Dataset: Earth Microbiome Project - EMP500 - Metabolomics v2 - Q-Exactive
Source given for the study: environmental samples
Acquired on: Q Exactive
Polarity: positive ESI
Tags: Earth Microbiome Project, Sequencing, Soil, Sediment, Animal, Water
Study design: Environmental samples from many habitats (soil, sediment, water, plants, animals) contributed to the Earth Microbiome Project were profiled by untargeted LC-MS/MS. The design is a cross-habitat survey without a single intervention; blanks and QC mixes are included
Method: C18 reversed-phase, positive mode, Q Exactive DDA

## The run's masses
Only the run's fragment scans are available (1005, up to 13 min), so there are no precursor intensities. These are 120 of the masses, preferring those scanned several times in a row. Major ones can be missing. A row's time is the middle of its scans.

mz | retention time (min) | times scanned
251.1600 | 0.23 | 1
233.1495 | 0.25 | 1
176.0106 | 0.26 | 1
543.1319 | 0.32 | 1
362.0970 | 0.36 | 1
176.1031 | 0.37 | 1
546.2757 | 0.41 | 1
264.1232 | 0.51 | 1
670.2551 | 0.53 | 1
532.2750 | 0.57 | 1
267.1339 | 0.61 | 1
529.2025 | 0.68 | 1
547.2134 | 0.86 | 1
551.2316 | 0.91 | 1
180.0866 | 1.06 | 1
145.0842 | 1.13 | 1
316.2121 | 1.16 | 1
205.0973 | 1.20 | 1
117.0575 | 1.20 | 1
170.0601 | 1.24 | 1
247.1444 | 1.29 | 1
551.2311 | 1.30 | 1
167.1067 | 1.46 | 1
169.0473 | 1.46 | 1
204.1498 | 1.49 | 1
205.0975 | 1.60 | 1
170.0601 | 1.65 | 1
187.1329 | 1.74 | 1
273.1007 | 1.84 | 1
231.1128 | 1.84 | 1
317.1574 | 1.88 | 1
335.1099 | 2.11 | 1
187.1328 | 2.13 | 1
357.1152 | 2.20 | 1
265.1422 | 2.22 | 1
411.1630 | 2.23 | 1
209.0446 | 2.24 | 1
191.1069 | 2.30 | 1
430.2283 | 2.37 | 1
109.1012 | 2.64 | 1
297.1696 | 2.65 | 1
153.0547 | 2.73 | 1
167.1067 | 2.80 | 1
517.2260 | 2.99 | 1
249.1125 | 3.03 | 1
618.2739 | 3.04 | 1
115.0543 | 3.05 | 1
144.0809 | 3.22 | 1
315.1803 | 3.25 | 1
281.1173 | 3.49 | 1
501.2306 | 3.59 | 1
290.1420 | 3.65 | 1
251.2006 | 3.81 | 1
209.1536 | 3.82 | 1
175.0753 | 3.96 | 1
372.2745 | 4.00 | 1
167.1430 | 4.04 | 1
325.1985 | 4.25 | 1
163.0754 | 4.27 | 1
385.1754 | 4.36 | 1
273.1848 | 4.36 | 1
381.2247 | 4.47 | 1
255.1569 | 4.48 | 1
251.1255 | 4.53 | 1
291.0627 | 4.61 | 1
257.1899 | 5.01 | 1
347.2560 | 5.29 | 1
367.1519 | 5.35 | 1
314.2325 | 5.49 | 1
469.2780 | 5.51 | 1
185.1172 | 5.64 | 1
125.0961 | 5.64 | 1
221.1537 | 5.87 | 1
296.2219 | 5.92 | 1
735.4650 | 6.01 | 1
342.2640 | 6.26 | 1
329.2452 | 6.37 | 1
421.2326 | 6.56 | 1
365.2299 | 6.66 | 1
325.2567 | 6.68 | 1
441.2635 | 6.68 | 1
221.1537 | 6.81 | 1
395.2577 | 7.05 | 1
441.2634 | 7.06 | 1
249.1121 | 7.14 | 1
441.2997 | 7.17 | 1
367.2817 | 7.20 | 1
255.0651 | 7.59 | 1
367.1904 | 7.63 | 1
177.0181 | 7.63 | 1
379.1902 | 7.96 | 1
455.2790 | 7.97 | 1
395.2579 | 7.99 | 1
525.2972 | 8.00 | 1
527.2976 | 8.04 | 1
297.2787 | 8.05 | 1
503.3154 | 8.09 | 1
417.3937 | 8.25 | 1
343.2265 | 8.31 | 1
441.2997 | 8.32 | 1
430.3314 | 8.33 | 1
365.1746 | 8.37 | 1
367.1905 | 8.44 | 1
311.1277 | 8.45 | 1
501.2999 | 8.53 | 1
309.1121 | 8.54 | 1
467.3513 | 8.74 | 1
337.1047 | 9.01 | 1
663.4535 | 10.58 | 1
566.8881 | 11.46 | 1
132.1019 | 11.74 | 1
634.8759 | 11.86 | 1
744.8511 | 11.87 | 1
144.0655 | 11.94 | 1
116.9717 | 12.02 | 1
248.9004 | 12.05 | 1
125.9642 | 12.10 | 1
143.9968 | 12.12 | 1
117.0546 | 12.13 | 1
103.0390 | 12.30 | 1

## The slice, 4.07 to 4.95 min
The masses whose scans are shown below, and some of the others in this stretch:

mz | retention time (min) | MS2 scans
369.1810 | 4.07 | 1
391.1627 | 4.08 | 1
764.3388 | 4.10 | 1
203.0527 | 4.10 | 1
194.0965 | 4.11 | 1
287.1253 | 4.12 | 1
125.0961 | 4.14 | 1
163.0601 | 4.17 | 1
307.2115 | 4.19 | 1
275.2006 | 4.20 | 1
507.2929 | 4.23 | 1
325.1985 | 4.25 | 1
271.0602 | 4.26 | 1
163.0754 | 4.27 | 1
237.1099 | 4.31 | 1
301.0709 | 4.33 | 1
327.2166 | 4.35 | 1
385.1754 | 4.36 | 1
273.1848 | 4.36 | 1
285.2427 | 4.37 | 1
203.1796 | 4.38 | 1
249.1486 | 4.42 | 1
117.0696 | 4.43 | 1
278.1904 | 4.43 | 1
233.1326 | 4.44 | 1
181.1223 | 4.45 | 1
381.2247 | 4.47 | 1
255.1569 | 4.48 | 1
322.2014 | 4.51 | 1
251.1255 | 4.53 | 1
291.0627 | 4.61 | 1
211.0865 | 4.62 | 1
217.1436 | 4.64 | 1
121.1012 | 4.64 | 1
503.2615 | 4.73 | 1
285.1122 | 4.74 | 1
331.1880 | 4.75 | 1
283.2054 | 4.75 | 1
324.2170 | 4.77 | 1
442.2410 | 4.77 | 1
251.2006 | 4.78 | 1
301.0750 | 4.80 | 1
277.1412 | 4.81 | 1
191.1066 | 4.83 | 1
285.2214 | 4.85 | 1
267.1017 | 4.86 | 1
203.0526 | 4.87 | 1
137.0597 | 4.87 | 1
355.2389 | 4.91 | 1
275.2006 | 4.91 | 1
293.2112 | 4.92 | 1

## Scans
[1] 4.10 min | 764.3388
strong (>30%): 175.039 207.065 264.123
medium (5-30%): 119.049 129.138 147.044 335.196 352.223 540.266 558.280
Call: C40H50N3O12+; most likely C40H49N3O12 as [M+H]+. No structure assigned. Estimated probability 0.94. Likely class: Cinnamic acids and derivatives.
Fragment ions:
- 119.049 C8H7O+
- 129.138 C7H17N2+
- 147.044 C9H7O2+
- 175.039 C10H7O3+
- 207.065 C11H11O4+
- 264.123 C14H18NO4+
- 335.196 C18H27N2O4+
- 352.223 C18H30N3O4+
- 558.280 C29H40N3O8+
Structure candidates for C40H49N3O12 [M+H]+, most likely first:
- 19% COc1cc(C=CC(=O)NCCCCN(CCCNC(=O)C=Cc2cc(OC)c(O)c(OC)c2)C(=O)C=Cc2cc(OC)c(O)c(OC)c2)cc(OC)c1O (in silico)
- 81% not listed

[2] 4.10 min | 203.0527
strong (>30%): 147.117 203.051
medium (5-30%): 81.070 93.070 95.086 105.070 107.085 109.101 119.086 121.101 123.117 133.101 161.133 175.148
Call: Best ion formula, uncertain: C6H12NaO6+. The call may need more than this one scan.

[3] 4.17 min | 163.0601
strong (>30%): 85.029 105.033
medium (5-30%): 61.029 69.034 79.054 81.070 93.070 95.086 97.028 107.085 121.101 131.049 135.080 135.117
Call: Best ion formula, uncertain: C6H11O5+. Some main peaks are unassigned, so the spectrum may be mixed.

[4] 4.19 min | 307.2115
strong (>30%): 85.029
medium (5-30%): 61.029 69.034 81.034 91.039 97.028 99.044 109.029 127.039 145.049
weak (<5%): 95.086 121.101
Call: Tentatively CCCCCCCCCOC1OC(CO)C(O)C(O)C1O or a related isomer (C15H30O6, [M+H]+). Estimated probability 0.69. Likely class: Fatty Acyls.
Fragment ions:
- 61.029 C2H5O2+
- 69.034 C4H5O+
- 81.034 C5H5O+
- 85.029 C4H5O2+
- 91.039 C3H7O3+
- 95.086 C7H11+
- 97.028 C5H5O2+
- 99.044 C5H7O2+
- 109.029 C6H5O2+
- 121.101 C9H13+
- 127.039 C6H7O3+
- 145.049 C6H9O4+

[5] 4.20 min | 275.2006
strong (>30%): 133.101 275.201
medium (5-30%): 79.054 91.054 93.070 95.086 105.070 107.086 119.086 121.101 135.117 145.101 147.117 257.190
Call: The ion is C18H27O2+. Estimated probability 1.00. Likely class: Fatty Acyls.
Fragment ions:
- 79.054 C6H7+
- 91.054 C7H7+
- 93.070 C7H9+
- 95.086 C7H11+
- 105.070 C8H9+
- 107.086 C8H11+
- 119.086 C9H11+
- 121.101 C9H13+
- 133.101 C10H13+
- 135.117 C10H15+
- 145.101 C11H13+
- 147.117 C11H15+
- 257.190 C18H25O+ loss of H2O
- 275.201 precursor

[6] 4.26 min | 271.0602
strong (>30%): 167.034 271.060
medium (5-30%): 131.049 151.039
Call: The ion is C15H11O5+. Estimated probability 1.00.
Fragment ions:
- 131.049 C9H7O+
- 151.039 C8H7O3+
- 167.034 C8H7O4+
- 271.060 precursor

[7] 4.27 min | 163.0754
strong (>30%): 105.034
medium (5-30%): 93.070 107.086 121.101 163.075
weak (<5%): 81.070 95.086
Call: The ion is C10H11O2+. Estimated probability 1.00.
Fragment ions:
- 81.070 C6H9+ loss of C4H2O2
- 93.070 C7H9+ loss of C3H2O2
- 105.034 C7H5O+ loss of C3H6O
- 107.086 C8H11+ loss of C2O2
- 163.075 precursor

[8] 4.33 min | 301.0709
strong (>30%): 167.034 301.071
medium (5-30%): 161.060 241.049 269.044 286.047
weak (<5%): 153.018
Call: The ion is C16H13O6+. Estimated probability 1.00.
Fragment ions:
- 153.018 C7H5O4+
- 161.060 C10H9O2+
- 167.034 C8H7O4+
- 241.049 C14H9O4+ loss of C2H4O2
- 269.044 C15H9O5+ loss of CH4O
- 286.047 C15H10O6+•
- 301.071 precursor

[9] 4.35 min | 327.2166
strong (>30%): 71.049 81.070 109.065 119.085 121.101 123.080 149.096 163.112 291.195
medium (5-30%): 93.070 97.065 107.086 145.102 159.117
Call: The ion is C18H31O5+. Estimated probability 0.98.
Fragment ions:
- 71.049 C4H7O+
- 81.070 C6H9+
- 93.070 C7H9+
- 97.065 C6H9O+
- 107.086 C8H11+
- 109.065 C7H9O+
- 119.085 C9H11+
- 121.101 C9H13+
- 123.080 C8H11O+
- 145.102 C11H13+
- 149.096 C10H13O+
- 159.117 C12H15+
- 163.112 C11H15O+
- 291.195 C18H27O3+ loss of 2 H2O

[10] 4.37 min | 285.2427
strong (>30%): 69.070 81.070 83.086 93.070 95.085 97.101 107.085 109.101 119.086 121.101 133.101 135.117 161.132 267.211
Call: Best ion formula, uncertain: C17H33O3+. Estimated probability 0.80.
Fragment ions:
- 69.070 C5H9+
- 81.070 C6H9+
- 83.086 C6H11+
- 93.070 C7H9+
- 95.085 C7H11+
- 97.101 C7H13+
- 107.085 C8H11+
- 109.101 C8H13+
- 119.086 C9H11+
- 121.101 C9H13+
- 133.101 C10H13+
- 135.117 C10H15+

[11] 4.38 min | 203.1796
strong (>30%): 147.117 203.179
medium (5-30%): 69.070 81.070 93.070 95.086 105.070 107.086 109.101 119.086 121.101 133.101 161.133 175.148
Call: The ion is C15H23+. Estimated probability 1.00.
Fragment ions:
- 69.070 C5H9+
- 81.070 C6H9+
- 93.070 C7H9+
- 95.086 C7H11+
- 105.070 C8H9+ loss of C7H14
- 107.086 C8H11+ loss of C7H12
- 109.101 C8H13+ loss of C7H10
- 119.086 C9H11+ loss of C6H12
- 121.101 C9H13+ loss of C6H10
- 133.101 C10H13+ loss of C5H10
- 147.117 C11H15+ loss of C4H8
- 161.133 C12H17+ loss of C3H6
- 175.148 C13H19+ loss of C2H4
- 203.179 precursor

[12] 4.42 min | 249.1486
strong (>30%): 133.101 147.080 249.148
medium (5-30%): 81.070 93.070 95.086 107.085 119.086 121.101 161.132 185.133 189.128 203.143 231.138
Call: The ion is C15H21O3+. Estimated probability 1.00.
Fragment ions:
- 81.070 C6H9+
- 93.070 C7H9+
- 95.086 C7H11+
- 107.085 C8H11+
- 119.086 C9H11+
- 121.101 C9H13+
- 133.101 C10H13+
- 147.080 C10H11O+
- 161.132 C12H17+ loss of C3H4O3
- 185.133 C14H17+ loss of CH2O2 + H2O
- 189.128 C13H17O+ loss of C2H4O2
- 203.143 C14H19O+ loss of CH2O2
- 231.138 C15H19O2+ loss of H2O
- 249.148 precursor

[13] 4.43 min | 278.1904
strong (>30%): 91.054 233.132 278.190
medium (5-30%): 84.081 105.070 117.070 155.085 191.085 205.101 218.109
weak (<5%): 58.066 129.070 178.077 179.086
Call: Amitriptyline, C20H23N, [M+H]+, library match (level 2). SMILES CN(C)CCC=C1c2ccccc2CCc2ccccc21.
Fragment ions:
- 58.066 C3H8N+ dimethyliminium
- 84.081 C5H10N+
- 91.054 C7H7+ benzyl/tropylium
- 105.070 C8H9+
- 117.070 C9H9+
- 129.070 C10H9+
- 155.085 C12H11+
- 179.086 C14H11+ loss of C6H13N
- 191.085 C15H11+ loss of C5H13N
- 205.101 C16H13+ (*C=C1c2ccccc2CCc2ccccc21)
- 218.109 C17H14+•
- 233.132 C18H17+ loss of C2H7N
- 278.190 precursor

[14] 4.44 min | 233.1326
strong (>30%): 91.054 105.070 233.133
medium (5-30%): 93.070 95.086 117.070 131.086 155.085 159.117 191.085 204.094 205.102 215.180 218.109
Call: The ion is C18H17+. Estimated probability 1.00.
Fragment ions:
- 91.054 C7H7+
- 93.070 C7H9+
- 95.086 C7H11+
- 105.070 C8H9+
- 117.070 C9H9+
- 131.086 C10H11+
- 155.085 C12H11+ loss of C6H6
- 191.085 C15H11+ loss of C3H6
- 204.094 C16H12+•
- 205.102 C16H13+ loss of C2H4
- 218.109 C17H14+•
- 233.133 precursor

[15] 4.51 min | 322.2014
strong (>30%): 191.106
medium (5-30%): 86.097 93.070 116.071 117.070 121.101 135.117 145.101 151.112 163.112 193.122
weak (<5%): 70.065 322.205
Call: Formula C18H27NO4, ion [M+H]+. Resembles CFA-L-isoleucine (CCC1C=C(C(=O)NC(C(=O)O)C(C)CC)C2CCC(=O)C2C1) but not peak for peak; possibly an isomer. Alternative with the same formula: CCC1CC2C(=O)CCC2C(C(=O)N=C(C(=O)O)C(C)CC)C1. Class: Organic acids and derivatives > Carboxylic acids and derivatives.
Fragment ions:
- 86.097 C5H12N+
- 93.070 C7H9+
- 117.070 C9H9+
- 121.101 C9H13+
- 135.117 C10H15+
- 145.101 C11H13+
- 163.112 C11H15O+
- 191.106 C12H15O2+
- 322.205 precursor

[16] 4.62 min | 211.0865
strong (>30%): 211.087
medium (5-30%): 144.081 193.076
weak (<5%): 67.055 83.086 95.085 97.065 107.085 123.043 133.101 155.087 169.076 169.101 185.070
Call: C13H11N2O+; most likely C13H10N2O as [M+H]+. No structure assigned. Estimated probability 0.94.
Fragment ions:
- 67.055 C5H7+
- 144.081 C10H10N+ loss of C3HNO
- 169.076 C11H9N2+ loss of C2H2O
- 185.070 C11H9N2O+ loss of C2H2
- 193.076 C13H9N2+ loss of H2O
- 211.087 precursor
Structure candidates for C13H10N2O [M+H]+, most likely first:
- 14% 1-acetyl beta carboline, CC(=O)c1nccc2c1[nH]c1ccccc12
- 86% not listed

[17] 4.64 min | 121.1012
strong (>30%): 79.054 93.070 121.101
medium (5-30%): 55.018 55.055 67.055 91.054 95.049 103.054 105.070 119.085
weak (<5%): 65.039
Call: The ion is C9H13+. Estimated probability 1.00.
Fragment ions:
- 55.055 C4H7+ loss of C5H6
- 65.039 C5H5+ loss of C4H8
- 67.055 C5H7+ loss of C4H6
- 79.054 C6H7+ loss of C3H6
- 91.054 C7H7+ loss of C2H6
- 93.070 C7H9+ loss of C2H4
- 105.070 C8H9+ loss of CH4
- 121.101 precursor
Structure candidates for C9H14O [M+H-H2O]+, most likely first:
- 4% cyclonona-2,6-dien-1-ol, OC1C=CCCC=CCC1
- 3% nona-3,5,7-trien-2-ol, CC=CC=CC=CC(C)O
- 93% not listed

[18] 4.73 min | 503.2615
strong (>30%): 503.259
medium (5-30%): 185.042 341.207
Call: Best ion formula, uncertain: C26H40NaO8+. A better scan would help confirm this.

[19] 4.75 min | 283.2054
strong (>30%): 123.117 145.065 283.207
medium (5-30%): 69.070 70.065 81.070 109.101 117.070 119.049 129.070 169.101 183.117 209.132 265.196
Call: Precursor ion composition C20H27O+; no structure assigned.
Fragment ions:
- 69.070 C5H9+
- 81.070 C6H9+
- 109.101 C8H13+
- 117.070 C9H9+
- 119.049 C8H7O+
- 123.117 C9H15+
- 129.070 C10H9+
- 145.065 C10H9O+
- 169.101 C13H13+
- 183.117 C14H15+
- 209.132 C16H17+ loss of C4H10O
- 283.207 precursor

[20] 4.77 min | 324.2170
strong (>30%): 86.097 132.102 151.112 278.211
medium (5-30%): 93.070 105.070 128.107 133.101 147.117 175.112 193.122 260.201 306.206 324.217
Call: [M+H]+ of JA-L-Ile (C18H29NO4); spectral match. O=C(CC1CCC(=O)C1CC=CCC)NC(C(=O)O)C(C)CC A positional isomer or stereoisomer could give the same spectrum. Belongs to Carboxylic acids and derivatives.
Fragment ions:
- 86.097 C5H12N+
- 93.070 C7H9+
- 105.070 C8H9+
- 128.107 C7H14NO+
- 132.102 C6H14NO2+
- 133.101 C10H13+
- 147.117 C11H15+
- 151.112 C10H15O+
- 175.112 C12H15O+
- 193.122 C12H17O2+
- 260.201 C17H26NO+ loss of CH2O2 + H2O
- 278.211 C17H28NO2+ loss of CH2O2
- 306.206 C18H28NO3+ loss of H2O
- 324.217 precursor

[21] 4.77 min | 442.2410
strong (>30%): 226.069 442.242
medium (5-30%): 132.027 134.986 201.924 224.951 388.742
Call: Formula candidates: C20H37NNaO8+ 0.18.

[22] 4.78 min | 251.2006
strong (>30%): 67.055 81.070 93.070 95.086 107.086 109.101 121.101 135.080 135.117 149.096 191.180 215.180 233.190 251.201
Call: C16H27O2+; most likely C16H26O2 as [M+H]+. No structure assigned. Estimated probability 0.70. Likely class: Fatty Acyls.
Fragment ions:
- 67.055 C5H7+
- 81.070 C6H9+
- 93.070 C7H9+
- 95.086 C7H11+
- 107.086 C8H11+
- 109.101 C8H13+
- 121.101 C9H13+
- 135.080 C9H11O+
- 135.117 C10H15+
- 149.096 C10H13O+
- 191.180 C14H23+ loss of C2H4O2
- 215.180 C16H23+ loss of 2 H2O
- 233.190 C16H25O+ loss of H2O
- 251.201 precursor

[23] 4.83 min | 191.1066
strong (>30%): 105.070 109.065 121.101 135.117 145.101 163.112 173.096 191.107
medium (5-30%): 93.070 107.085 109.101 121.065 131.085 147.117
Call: The ion is C12H15O2+. Estimated probability 1.00.
Fragment ions:
- 93.070 C7H9+ loss of C5H6O2
- 105.070 C8H9+ loss of C4H6O2
- 107.085 C8H11+ loss of C4H4O2
- 109.065 C7H9O+ loss of C5H6O
- 109.101 C8H13+ loss of C4H2O2
- 121.065 C8H9O+ loss of C4H6O
- 121.101 C9H13+ loss of C3H2O2
- 131.085 C10H11+ loss of C2H4O2
- 135.117 C10H15+ loss of C2O2
- 145.101 C11H13+ loss of CH2O2
- 147.117 C11H15+ loss of CO2
- 163.112 C11H15O+ loss of CO
- 173.096 C12H13O+ loss of H2O
- 191.107 precursor

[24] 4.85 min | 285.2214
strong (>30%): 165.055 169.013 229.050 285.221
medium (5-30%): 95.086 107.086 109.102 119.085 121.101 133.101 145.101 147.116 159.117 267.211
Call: The ion is C20H29O+. Estimated probability 1.00.
Fragment ions:
- 95.086 C7H11+
- 107.086 C8H11+
- 109.102 C8H13+
- 119.085 C9H11+
- 121.101 C9H13+
- 133.101 C10H13+
- 145.101 C11H13+
- 147.116 C11H15+
- 159.117 C12H15+
- 267.211 C20H27+ loss of H2O
- 285.221 precursor
Structure candidates for C20H30O2 [M+H-H2O]+, most likely first:
- 7% CC(C)C1=C2C3CC4OC(C=C4CO)C3(C)CCC2(C)CC1
- 5% CC1=CCC2C3C(C(C)C)=CC(O)C3(C)CCC2(C)CC1=O
- 88% not listed

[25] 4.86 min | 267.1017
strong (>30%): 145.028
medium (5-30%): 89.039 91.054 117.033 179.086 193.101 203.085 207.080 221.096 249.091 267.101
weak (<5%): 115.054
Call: The ion is C17H15O3+. Estimated probability 0.99.
Fragment ions:
- 89.039 C7H5+
- 91.054 C7H7+
- 115.054 C9H7+
- 117.033 C8H5O+
- 145.028 C9H5O2+
- 179.086 C14H11+ loss of C3H4O3
- 193.101 C15H13+ loss of C2H2O3
- 203.085 C16H11+ loss of CH2O2 + H2O
- 207.080 C15H11O+ loss of C2H4O2
- 221.096 C16H13O+ loss of CH2O2
- 249.091 C17H13O2+ loss of H2O
- 267.101 precursor

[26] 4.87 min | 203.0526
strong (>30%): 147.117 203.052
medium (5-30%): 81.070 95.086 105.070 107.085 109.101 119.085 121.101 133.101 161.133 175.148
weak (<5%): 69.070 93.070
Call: Best ion formula, uncertain: C6H12NaO6+. The call may need more than this one scan.

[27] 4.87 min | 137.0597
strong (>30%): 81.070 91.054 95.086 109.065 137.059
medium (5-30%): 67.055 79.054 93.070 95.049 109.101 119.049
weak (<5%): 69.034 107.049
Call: The ion is C8H9O2+. Estimated probability 1.00.
Fragment ions:
- 67.055 C5H7+ loss of C3H2O2
- 69.034 C4H5O+ loss of C4H4O
- 79.054 C6H7+ loss of C2H2O2
- 81.070 C6H9+ loss of C2O2
- 91.054 C7H7+ loss of CH2O2
- 93.070 C7H9+ loss of CO2
- 95.049 C6H7O+ loss of C2H2O
- 107.049 C7H7O+ loss of CH2O
- 109.065 C7H9O+ loss of CO
- 119.049 C8H7O+ loss of H2O
- 137.059 precursor

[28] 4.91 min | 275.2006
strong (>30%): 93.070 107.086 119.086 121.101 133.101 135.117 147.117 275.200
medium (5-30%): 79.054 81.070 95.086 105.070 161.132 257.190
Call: The ion is C18H27O2+. Estimated probability 1.00. Likely class: Fatty Acyls.
Fragment ions:
- 79.054 C6H7+
- 81.070 C6H9+
- 93.070 C7H9+
- 95.086 C7H11+
- 105.070 C8H9+
- 107.086 C8H11+
- 119.086 C9H11+
- 121.101 C9H13+
- 133.101 C10H13+
- 135.117 C10H15+
- 147.117 C11H15+
- 161.132 C12H17+
- 257.190 C18H25O+ loss of H2O
- 275.200 precursor

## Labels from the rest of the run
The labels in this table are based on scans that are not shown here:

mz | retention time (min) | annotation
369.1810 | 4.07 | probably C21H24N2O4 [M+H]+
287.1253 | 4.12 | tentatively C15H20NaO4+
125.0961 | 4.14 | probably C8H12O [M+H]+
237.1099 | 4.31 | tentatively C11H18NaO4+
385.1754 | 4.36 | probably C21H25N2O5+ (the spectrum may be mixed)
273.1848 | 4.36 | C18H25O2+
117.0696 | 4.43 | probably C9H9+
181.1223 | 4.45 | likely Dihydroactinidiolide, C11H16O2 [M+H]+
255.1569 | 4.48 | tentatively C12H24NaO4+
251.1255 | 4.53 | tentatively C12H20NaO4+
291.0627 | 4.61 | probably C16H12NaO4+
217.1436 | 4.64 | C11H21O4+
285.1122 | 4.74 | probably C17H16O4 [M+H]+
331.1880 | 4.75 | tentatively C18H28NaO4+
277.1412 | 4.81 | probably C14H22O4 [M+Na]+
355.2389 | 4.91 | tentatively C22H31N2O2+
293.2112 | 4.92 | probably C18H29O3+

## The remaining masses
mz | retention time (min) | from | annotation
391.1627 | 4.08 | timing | probably [M+Na]+ of the molecule that gives 369.1810 (C21H24N2O4)
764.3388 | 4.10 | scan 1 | probably C40H49N3O12 [M+H]+
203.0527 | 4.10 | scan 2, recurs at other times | tentatively C6H12NaO6+ (perhaps background, or a peak's tail)
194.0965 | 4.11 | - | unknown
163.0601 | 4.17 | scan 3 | tentatively C6H11O5+ (the spectrum may be mixed)
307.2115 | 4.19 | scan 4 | tentatively CCCCCCCCCOC1OC(CO)C(O)C(O)C1O or an isomer, C15H30O6 [M+H]+, usually a lab contaminant
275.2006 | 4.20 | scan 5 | C18H27O2+
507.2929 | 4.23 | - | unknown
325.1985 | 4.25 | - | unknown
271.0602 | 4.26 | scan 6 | C15H11O5+
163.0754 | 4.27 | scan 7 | C10H11O2+
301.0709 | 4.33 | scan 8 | C16H13O6+
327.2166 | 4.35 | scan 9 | C18H31O5+
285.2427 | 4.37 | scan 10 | tentatively C17H33O3+
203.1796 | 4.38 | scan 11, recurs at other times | C15H23+ (perhaps background, or a peak's tail)
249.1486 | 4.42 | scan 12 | C15H21O3+
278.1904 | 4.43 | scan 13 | putatively Amitriptyline, C20H23N [M+H]+
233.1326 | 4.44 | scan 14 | C18H17+
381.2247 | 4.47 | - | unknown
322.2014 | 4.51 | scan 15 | tentatively CFA-L-isoleucine or an isomer, C18H27NO4 [M+H]+
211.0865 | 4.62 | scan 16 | probably C13H10N2O [M+H]+
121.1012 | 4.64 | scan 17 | C9H13+
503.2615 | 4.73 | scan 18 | tentatively C26H40NaO8+
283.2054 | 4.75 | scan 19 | C20H27O+
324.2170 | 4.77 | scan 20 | putatively JA-L-Ile or an isomer, C18H29NO4 [M+H]+
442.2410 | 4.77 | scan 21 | unknown
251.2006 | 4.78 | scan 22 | probably C16H26O2 [M+H]+
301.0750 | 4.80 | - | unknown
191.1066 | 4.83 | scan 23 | C12H15O2+
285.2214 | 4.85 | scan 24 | C20H29O+
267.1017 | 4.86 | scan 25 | C17H15O3+
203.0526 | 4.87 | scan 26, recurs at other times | tentatively C6H12NaO6+ (perhaps background, or a peak's tail)
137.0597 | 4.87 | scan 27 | C8H9O2+
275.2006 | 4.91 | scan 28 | C18H27O2+

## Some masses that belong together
- At 4.07 min, 2 masses probably come from one molecule, C21H24N2O4: 369.1810 [M+H]+ and 391.1627 [M+Na]+.